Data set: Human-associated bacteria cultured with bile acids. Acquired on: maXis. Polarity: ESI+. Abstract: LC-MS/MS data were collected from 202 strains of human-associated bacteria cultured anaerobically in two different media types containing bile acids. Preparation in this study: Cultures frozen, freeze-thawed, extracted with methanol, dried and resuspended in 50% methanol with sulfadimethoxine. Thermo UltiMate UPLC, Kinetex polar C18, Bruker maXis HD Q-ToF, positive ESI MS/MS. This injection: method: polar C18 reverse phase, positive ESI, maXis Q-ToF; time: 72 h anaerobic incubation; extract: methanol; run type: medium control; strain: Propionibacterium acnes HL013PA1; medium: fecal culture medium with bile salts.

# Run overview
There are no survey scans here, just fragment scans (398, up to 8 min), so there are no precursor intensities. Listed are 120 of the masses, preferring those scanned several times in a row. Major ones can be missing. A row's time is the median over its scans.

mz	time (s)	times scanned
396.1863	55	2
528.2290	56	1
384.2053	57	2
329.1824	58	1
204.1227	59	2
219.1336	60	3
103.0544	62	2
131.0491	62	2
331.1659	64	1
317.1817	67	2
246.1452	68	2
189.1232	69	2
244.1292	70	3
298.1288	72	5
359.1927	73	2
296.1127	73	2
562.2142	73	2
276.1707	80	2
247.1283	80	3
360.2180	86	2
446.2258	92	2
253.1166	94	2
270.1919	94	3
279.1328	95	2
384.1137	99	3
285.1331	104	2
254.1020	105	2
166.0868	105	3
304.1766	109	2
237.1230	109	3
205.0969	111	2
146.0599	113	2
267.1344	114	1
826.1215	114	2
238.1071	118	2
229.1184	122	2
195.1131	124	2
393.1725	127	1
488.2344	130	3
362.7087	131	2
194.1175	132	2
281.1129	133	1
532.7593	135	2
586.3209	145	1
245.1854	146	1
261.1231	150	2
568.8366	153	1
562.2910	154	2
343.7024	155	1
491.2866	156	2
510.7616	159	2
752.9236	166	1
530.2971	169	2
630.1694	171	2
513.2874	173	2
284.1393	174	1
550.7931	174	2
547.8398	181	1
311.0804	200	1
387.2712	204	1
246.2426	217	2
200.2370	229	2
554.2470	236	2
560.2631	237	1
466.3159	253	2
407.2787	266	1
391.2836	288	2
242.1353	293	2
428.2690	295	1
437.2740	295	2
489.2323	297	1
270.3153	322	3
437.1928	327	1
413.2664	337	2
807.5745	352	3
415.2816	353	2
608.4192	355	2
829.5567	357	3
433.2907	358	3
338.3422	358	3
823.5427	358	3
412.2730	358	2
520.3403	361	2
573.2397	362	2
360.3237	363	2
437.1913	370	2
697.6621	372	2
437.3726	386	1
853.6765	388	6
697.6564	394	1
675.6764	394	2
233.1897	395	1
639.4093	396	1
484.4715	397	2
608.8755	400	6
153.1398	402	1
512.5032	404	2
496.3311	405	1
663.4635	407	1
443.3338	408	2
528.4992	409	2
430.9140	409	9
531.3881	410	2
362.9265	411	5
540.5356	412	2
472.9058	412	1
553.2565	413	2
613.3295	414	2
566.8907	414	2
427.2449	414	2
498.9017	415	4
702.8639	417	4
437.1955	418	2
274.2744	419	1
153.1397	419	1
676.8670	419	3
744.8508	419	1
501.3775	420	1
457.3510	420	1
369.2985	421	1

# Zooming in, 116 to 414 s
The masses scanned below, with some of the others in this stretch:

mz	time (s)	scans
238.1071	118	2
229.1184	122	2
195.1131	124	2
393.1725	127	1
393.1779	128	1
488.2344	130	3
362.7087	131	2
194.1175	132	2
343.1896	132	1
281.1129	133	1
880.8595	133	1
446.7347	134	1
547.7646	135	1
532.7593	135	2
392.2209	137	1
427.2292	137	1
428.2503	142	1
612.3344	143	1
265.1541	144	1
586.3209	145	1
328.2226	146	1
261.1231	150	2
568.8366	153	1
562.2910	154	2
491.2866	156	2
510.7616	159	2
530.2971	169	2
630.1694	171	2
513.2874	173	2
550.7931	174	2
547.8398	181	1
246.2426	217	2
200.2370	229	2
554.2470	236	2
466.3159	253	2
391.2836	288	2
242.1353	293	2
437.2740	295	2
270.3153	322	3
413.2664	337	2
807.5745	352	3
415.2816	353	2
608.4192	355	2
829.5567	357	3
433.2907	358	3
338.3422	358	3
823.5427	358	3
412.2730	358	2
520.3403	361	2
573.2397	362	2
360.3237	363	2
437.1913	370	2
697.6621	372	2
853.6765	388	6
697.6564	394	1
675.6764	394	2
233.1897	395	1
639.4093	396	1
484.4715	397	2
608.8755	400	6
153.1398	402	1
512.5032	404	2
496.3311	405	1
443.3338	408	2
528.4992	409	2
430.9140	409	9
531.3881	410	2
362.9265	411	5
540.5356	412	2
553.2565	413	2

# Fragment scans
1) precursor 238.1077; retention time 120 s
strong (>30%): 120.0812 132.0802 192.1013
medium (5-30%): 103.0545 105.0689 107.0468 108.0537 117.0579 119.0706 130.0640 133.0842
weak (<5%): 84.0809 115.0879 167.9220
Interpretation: Tentatively 2-[(2-methoxyacetyl)amino]-3-phenylpropanoic acid, COCC(=O)NC(Cc1ccccc1)C(=O)O or a related isomer (C12H15NO4, [M+H]+). Likely class: Carboxylic acids and derivatives.
Peak assignments:
- 103.0545 = C8H7+ (C4H9NO4 lost)
- 105.0689 = C8H9+ (C4H7NO4 lost)
- 119.0706 = C5H11O3+ (C7H5NO lost)
- 120.0812 = C8H10N+ (C4H6O4 lost)
- 132.0802 = C9H10N+ (C3H6O4 lost)
- 192.1013 = C11H14NO2+ (CH2O2 lost)
Possible structures for C12H15NO4 [M+H]+ (probability):
- 2-[(2-methoxyacetyl)amino]-3-phenylpropanoic acid, COCC(=O)NC(Cc1ccccc1)C(=O)O, p=34%
- N-lactoyl-phenylalanine, CC(O)C(=O)NC(Cc1ccccc1)C(=O)O, p=5%
- other, p=61%

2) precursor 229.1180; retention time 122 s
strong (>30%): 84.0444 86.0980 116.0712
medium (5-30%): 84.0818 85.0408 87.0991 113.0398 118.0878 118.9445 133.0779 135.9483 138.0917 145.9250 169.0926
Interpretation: Likely formula C10H16N2O4 ([M+H]+, ion C10H17N2O4+). Likely class: Carboxylic acids and derivatives.
Peak assignments:
- 84.0444 = C4H6NO+ (C6H11NO3 lost)
- 84.0818 = C5H10N+ (C5H7NO4 lost)
- 116.0712 = C5H10NO2+ (C5H7NO2 lost)
- 138.0917 = C8H12NO+ (C2H5NO3 lost)

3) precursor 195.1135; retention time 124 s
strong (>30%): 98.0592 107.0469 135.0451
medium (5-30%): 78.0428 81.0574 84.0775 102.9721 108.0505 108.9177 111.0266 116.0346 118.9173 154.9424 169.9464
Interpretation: Ion formula C10H15N2O2+; adduct and structure open. This scan alone may not settle the call.
Peak assignments:
- 98.0592 = C5H8NO+ (C5H7NO lost)
- 135.0451 = C8H7O2+ (C2H8N2 lost)

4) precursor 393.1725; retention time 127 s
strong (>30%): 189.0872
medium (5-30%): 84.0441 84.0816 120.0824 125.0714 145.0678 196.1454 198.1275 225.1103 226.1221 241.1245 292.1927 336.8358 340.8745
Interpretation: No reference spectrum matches. No confident formula. By mass alone: 125.0714 C6H9N2O+, 84.0816 C5H10N+, 84.0441 C4H6NO+. Possible markers: 84.0816 (lysine or pipecolate immonium), 84.0441 (glutamate or glutamine fragment).

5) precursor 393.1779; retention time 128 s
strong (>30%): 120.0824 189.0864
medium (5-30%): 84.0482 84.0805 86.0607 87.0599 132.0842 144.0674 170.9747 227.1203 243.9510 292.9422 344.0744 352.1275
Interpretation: Ion formula probably C21H26N2NaO4+. This scan alone may not settle the call. Some main peaks are unassigned, so the spectrum may be mixed.

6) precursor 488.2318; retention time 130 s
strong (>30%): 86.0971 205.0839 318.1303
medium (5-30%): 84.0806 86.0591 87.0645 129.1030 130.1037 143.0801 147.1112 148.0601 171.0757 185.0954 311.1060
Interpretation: Likely formula C24H33N5O4S ([M+H]+, ion C24H34N5O4S+).
Peak assignments:
- 84.0806 = C5H10N+
- 86.0971 = C5H12N+
- 129.1030 = C6H13N2O+
- 148.0601 = C5H10NO4+
- 171.0757 = C7H11N2O3+
- 185.0954 = C13H13O+
- 205.0839 = C10H11N3O2+•
- 311.1060 = C14H19N2O4S+ (C10H15N3 lost)
- 318.1303 = C21H20NS+
Possible structures for C24H33N5O4S [M+H]+ (probability):
- Cc1ncsc1-c1ccc(CNC(=O)C2CC(O)CN2C(=O)C(NC(=O)CN)C(C)(C)C)cc1, p=39%
- other, p=61%

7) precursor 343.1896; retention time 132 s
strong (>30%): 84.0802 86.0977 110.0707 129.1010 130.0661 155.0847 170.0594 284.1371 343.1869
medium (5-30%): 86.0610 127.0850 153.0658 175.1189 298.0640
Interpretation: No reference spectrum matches. No confident formula. By mass alone: 155.0847 C12H11+, 130.0661 C9H8N+, 110.0707 C5H8N3+, 86.0610 C4H8NO+, 84.0802 C5H10N+. Possible markers: 130.0661 (indole methylene), 110.0707 (histidine immonium), 84.0802 (lysine or pipecolate immonium).

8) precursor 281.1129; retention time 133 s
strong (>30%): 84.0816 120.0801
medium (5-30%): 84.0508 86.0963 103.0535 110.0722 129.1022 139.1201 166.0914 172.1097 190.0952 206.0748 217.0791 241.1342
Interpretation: Ion formula probably C13H17N2O5+.
Peak assignments:
- 84.0816 = C5H10N+ (C8H7NO5 lost)
- 86.0963 = C5H12N+ (C8H5NO5 lost)
- 103.0535 = C8H7+ (C5H10N2O5 lost)
- 120.0801 = C8H10N+ (C5H7NO5 lost)
- 129.1022 = C6H13N2O+ (C7H4O4 lost)
Possible structures for C13H16N2O5 [M+H]+ (probability):
- H-phe-asp-oh, NC(Cc1ccccc1)C(=O)NC(CC(=O)O)C(=O)O, p=35%
- Asp-Phe, NC(CC(=O)O)C(=O)NC(Cc1ccccc1)C(=O)O, p=8%
- other, p=57%

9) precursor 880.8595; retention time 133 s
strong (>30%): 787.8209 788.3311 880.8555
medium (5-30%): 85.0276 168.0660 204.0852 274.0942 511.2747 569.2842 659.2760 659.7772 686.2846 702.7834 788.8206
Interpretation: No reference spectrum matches. No confident formula. By mass alone: 168.0660 C8H10NO3+, 85.0276 C4H5O2+.

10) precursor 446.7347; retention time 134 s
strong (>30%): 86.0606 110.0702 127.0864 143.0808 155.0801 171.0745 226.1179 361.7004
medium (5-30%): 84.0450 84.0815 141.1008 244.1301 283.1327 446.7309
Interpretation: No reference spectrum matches. No confident formula. By mass alone: 143.0808 C6H11N2O2+, 86.0606 C4H8NO+, 84.0815 C5H10N+, 84.0450 C4H6NO+. Possible markers: 84.0815 (lysine or pipecolate immonium), 84.0450 (glutamate or glutamine fragment).

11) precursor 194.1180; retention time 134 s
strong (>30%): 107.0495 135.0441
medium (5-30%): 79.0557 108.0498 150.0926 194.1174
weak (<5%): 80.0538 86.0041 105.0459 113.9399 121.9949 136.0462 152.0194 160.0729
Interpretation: Ion formula C11H16NO2+; adduct and structure open. This scan alone may not settle the call.
Peak assignments:
- 107.0495 = C7H7O+ (C4H9NO lost)
- 135.0441 = C8H7O2+ (C3H9N lost)
- 194.1174 = C11H16NO2+ precursor

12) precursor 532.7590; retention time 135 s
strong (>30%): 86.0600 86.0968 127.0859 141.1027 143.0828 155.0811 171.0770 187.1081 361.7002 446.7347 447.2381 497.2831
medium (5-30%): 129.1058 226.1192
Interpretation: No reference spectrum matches. No confident formula. By mass alone: 141.1027 C7H13N2O+, 86.0968 C5H12N+, 86.0600 C4H8NO+. Possible markers: 86.0968 (leucine or isoleucine immonium).

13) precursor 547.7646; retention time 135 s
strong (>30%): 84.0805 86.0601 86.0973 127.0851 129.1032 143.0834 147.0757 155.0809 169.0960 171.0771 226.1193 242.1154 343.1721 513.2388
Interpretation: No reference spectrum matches. No confident formula. By mass alone: 147.0757 C5H11N2O3+, 129.1032 C6H13N2O+, 86.0973 C5H12N+, 86.0601 C4H8NO+, 84.0805 C5H10N+. Possible markers: 86.0973 (leucine or isoleucine immonium), 84.0805 (lysine or pipecolate immonium).

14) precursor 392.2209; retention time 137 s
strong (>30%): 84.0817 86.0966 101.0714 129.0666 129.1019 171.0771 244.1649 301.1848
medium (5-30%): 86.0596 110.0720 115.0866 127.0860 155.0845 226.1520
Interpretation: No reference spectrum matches. No confident formula. By mass alone: 115.0866 C5H11N2O+, 101.0714 C4H9N2O+, 86.0966 C5H12N+, 86.0596 C4H8NO+, 84.0817 C5H10N+. Possible markers: 86.0966 (leucine or isoleucine immonium), 84.0817 (lysine or pipecolate immonium).

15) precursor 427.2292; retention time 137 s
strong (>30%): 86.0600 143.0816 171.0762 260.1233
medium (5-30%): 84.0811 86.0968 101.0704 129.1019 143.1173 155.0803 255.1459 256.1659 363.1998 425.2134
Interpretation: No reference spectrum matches. No confident formula. By mass alone: 171.0762 C7H11N2O3+, 143.0816 C6H11N2O2+, 101.0704 C4H9N2O+, 86.0968 C5H12N+, 86.0600 C4H8NO+, 84.0811 C5H10N+. Possible markers: 86.0968 (leucine or isoleucine immonium).

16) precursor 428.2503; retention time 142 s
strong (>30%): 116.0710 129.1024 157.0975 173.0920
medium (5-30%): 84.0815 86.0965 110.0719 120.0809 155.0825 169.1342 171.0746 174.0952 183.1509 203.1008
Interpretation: Likely formula C19H33N5O6 ([M+H]+, ion C19H34N5O6+).
Peak assignments:
- 84.0815 = C5H10N+
- 86.0965 = C5H12N+
- 110.0719 = C5H8N3+
- 116.0710 = C5H10NO2+
- 120.0809 = C8H10N+
- 129.1024 = C6H13N2O+
- 155.0825 = C7H11N2O2+
- 157.0975 = C7H13N2O2+
- 169.1342 = C9H17N2O+
- 173.0920 = C7H13N2O3+
Possible structures for C19H33N5O6 [M+H]+ (probability):
- CC(C)C(NC(=O)CN)C(=O)NC(C(=O)NCC(=O)N1CCCC1C(=O)O)C(C)C (in silico), p=10%
- other, p=90%

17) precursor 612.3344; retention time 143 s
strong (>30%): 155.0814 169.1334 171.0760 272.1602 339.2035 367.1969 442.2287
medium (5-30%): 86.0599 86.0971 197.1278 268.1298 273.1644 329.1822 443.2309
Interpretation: Ion formula probably C27H46N7O9+.
Peak assignments:
- 86.0599 = C4H8NO+
- 86.0971 = C5H12N+
- 155.0814 = C7H11N2O2+
- 169.1334 = C9H17N2O+
- 171.0760 = C7H11N2O3+
- 197.1278 = C10H17N2O2+
- 272.1602 = C12H22N3O4+
- 442.2287 = C19H32N5O7+ (C8H14N2O2 lost)

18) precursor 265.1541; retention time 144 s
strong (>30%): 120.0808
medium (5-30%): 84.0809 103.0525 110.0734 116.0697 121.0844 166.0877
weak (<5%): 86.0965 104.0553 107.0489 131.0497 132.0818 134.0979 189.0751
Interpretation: Likely formula C14H20N2O3 ([M+H]+, ion C14H21N2O3+). This scan alone may not settle the call.
Peak assignments:
- 84.0809 = C5H10N+ (C9H11NO3 lost)
- 116.0697 = C5H10NO2+ (C9H11NO lost)
- 120.0808 = C8H10N+ (C6H11NO3 lost)

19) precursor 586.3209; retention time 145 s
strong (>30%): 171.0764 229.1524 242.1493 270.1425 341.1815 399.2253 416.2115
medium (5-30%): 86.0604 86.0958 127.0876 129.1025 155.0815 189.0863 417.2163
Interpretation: Likely formula C25H43N7O9 ([M+H]+, ion C25H44N7O9+).
Peak assignments:
- 86.0604 = C4H8NO+
- 86.0958 = C5H12N+
- 127.0876 = C6H11N2O+
- 129.1025 = C6H13N2O+
- 155.0815 = C7H11N2O2+
- 171.0764 = C7H11N2O3+
- 189.0863 = C7H13N2O4+
- 242.1493 = C11H20N3O3+
- 416.2115 = C12H30N7O9+ (C13H14 lost)

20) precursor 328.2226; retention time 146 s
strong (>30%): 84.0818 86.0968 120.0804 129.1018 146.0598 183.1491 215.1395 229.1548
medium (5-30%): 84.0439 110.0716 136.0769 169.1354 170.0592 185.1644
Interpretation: Likely formula C16H29N3O4 ([M+H]+, ion C16H30N3O4+).
Peak assignments:
- 84.0439 = C4H6NO+
- 84.0818 = C5H10N+
- 86.0968 = C5H12N+
- 110.0716 = C5H8N3+
- 120.0804 = C8H10N+
- 129.1018 = C6H13N2O+ (C10H17NO3 lost)
- 146.0598 = C9H8NO+
- 170.0592 = C11H8NO+
- 183.1491 = C10H19N2O+ (C6H11NO3 lost)
- 185.1644 = C10H21N2O+ (C6H9NO3 lost)
- 215.1395 = C10H19N2O3+ (C6H11NO lost)
- 229.1548 = C11H21N2O3+ (C5H9NO lost)

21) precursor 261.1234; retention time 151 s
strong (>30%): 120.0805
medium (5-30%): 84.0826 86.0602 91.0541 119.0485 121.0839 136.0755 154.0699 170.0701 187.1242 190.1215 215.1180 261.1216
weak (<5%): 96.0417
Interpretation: Likely formula C14H16N2O3 ([M+H]+, ion C14H17N2O3+). Likely class: Carboxylic acids and derivatives.
Peak assignments:
- 86.0602 = C4H8NO+ (C10H9NO2 lost)
- 91.0541 = C7H7+ (C7H10N2O3 lost)
- 119.0485 = C8H7O+ (C6H10N2O2 lost)
- 120.0805 = C8H10N+ (C6H7NO3 lost)
- 136.0755 = C8H10NO+ (C6H7NO2 lost)
- 187.1242 = C12H15N2+ (C2H2O3 lost)
- 215.1180 = C13H15N2O+ (CH2O2 lost)
- 261.1216 = C14H17N2O3+ precursor
Possible structures for C14H16N2O3 [M+H]+ (probability):
- cyclo(Phe-4-Hyp), O=C1C(Cc2ccccc2)N=C(O)C2CC(O)CN12, p=47%
- cyclo(-L-Phe-D-6-Hyp), O=C1C(Cc2ccccc2)N=C(O)C2(O)CCCN12, p=16%
- 3S-hydroxylcyclo(S-Pro-S-Phe), O=C1NC(Cc2ccccc2)C(=O)N2C(O)CCC12, p=4%
- O=C1NC(Cc2ccccc2)C(=O)N2CCC(O)C12, p=3%
- other, p=30%

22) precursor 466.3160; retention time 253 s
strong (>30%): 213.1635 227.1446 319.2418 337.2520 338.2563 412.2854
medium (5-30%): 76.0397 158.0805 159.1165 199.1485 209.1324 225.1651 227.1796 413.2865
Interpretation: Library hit: glycocholic acid; C26H43NO6; [M+H]+; CC(CCC(O)=NCC(=O)O)C1CCC2C3C(O)CC4CC(O)CCC4(C)C3CC(O)C12C. Isomers are not excluded. Compound class: Lipids and lipid-like molecules > Steroids and steroid derivatives.
Peak assignments:
- 158.0805 = C7H12NO3+ from *C(C)CCC(O)=NCC(=O)O
- 159.1165 = C12H15+
- 199.1485 = C15H19+
- 209.1324 = C16H17+
- 213.1635 = C16H21+
- 225.1651 = C17H21+
- 227.1796 = C17H23+
- 319.2418 = C24H31+
- 337.2520 = C24H33O+
- 412.2854 = C26H38NO3+ (3 H2O lost)

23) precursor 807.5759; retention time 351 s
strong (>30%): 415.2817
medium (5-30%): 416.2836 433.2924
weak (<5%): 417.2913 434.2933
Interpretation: Ion formula C48H80NaO8+; adduct and structure open. Likely class: Steroids and steroid derivatives.
Peak assignments:
- 415.2817 = C24H40NaO4+
- 433.2924 = C24H42NaO5+

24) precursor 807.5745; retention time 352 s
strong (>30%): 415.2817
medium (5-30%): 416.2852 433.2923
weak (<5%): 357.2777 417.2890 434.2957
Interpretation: Ion formula C48H80NaO8+; adduct and structure open. Likely class: Steroids and steroid derivatives.
Peak assignments:
- 415.2817 = C24H40NaO4+
- 433.2923 = C24H42NaO5+

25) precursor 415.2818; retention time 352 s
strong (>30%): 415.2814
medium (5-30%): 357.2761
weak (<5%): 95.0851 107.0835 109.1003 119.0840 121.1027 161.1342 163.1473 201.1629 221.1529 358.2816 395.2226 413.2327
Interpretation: [M+Na]+ of C24H40O4: ChenoDeoxyCholic acid, CC(CCC(=O)O)C1CCC2C3C(O)CC4CC(O)CCC4(C)C3CCC12C, or an isomer much like it. Likely class: Steroids and steroid derivatives.
Peak assignments:
- 95.0851 = C7H11+
- 109.1003 = C8H13+
- 163.1473 = C12H19+
- 201.1629 = C15H21+
- 221.1529 = C14H21O2+ (C10H19NaO2 lost)
- 357.2761 = C22H38NaO2+ (C2H2O2 lost)
- 415.2814 = C24H40NaO4+ precursor

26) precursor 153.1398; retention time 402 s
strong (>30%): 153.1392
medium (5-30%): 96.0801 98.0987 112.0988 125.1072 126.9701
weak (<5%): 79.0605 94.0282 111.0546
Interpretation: Ion formula C9H17N2+; adduct and structure open.
Peak assignments:
- 96.0801 = C6H10N+ (C3H7N lost)
- 125.1072 = C7H13N2+ (C2H4 lost)
- 153.1392 = C9H17N2+ precursor

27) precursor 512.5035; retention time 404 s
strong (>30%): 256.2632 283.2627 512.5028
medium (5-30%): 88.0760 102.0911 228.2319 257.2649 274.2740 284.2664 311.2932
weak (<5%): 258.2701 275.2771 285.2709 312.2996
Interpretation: Ion formula C32H66NO3+; adduct and structure open.
Peak assignments:
- 88.0760 = C4H10NO+
- 102.0911 = C5H12NO+
- 228.2319 = C14H30NO+
- 256.2632 = C16H34NO+
- 274.2740 = C16H36NO2+
- 283.2627 = C18H35O2+
- 311.2932 = C20H39O2+
- 512.5028 = C32H66NO3+ precursor

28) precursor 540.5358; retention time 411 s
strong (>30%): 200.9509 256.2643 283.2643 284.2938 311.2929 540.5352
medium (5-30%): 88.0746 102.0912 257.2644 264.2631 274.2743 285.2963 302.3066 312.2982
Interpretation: Ion formula C34H70NO3+; adduct and structure open.
Peak assignments:
- 102.0912 = C5H12NO+
- 256.2643 = C16H34NO+
- 274.2743 = C16H36NO2+
- 283.2643 = C18H35O2+
- 284.2938 = C18H38NO+
- 302.3066 = C18H40NO2+
- 311.2929 = C20H39O2+
- 540.5352 = C34H70NO3+ precursor

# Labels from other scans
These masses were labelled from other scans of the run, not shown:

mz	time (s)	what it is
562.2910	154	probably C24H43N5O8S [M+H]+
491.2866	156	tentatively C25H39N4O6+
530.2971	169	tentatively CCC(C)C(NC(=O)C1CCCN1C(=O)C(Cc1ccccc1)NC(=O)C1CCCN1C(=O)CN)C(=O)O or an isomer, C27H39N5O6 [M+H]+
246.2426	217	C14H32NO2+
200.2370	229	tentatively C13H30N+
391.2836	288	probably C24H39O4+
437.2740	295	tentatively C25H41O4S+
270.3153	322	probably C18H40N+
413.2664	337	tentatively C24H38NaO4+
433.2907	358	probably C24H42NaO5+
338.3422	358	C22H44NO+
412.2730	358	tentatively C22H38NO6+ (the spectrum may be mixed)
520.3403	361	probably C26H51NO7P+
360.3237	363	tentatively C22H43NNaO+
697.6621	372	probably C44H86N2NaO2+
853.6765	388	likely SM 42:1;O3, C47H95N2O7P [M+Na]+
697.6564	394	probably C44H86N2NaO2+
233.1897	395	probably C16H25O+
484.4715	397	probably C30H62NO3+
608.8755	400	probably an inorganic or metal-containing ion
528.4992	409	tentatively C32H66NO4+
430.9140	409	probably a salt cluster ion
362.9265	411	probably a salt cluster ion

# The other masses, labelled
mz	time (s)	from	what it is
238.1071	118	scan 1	tentatively 2-[(2-methoxyacetyl)amino]-3-phenylpropanoic acid or an isomer, C12H15NO4 [M+H]+
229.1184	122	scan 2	probably C10H16N2O4 [M+H]+
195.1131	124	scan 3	probably C10H15N2O2+
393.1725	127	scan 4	unknown
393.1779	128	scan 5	tentatively C21H26N2NaO4+ (the spectrum may be mixed)
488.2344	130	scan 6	probably C24H33N5O4S [M+H]+
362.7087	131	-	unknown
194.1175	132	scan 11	probably C11H16NO2+
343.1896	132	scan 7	unknown
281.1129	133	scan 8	tentatively C13H17N2O5+
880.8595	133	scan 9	unknown
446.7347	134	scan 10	unknown
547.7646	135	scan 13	unknown
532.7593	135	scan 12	unknown
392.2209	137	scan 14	unknown
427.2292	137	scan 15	unknown
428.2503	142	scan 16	probably C19H33N5O6 [M+H]+
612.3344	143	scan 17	tentatively C27H46N7O9+
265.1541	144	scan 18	probably C14H20N2O3 [M+H]+
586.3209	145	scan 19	probably C25H43N7O9 [M+H]+
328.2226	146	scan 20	probably C16H29N3O4 [M+H]+
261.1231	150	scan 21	probably C14H16N2O3 [M+H]+
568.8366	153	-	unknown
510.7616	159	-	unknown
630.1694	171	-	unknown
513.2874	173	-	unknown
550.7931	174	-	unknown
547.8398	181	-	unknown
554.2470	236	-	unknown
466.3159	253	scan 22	putatively glycocholic acid, C26H43NO6 [M+H]+
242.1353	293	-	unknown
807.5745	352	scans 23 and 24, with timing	probably [2M+Na]+ of the molecule that gives 415.2816 (ChenoDeoxyCholic acid or an isomer)
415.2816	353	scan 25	ChenoDeoxyCholic acid or an isomer, C24H40O4 [M+Na]+
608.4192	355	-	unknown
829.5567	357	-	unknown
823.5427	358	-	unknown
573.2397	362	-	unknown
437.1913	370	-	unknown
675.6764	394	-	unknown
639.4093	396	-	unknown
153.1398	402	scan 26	C9H17N2+
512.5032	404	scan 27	C32H66NO3+
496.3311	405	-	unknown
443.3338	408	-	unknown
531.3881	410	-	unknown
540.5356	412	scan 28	C34H70NO3+
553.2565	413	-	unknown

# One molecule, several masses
- At 353 s, 2 masses probably come from one molecule, ChenoDeoxyCholic acid or an isomer (C24H40O4): 415.2816 [M+Na]+ and 807.5745 [2M+Na]+.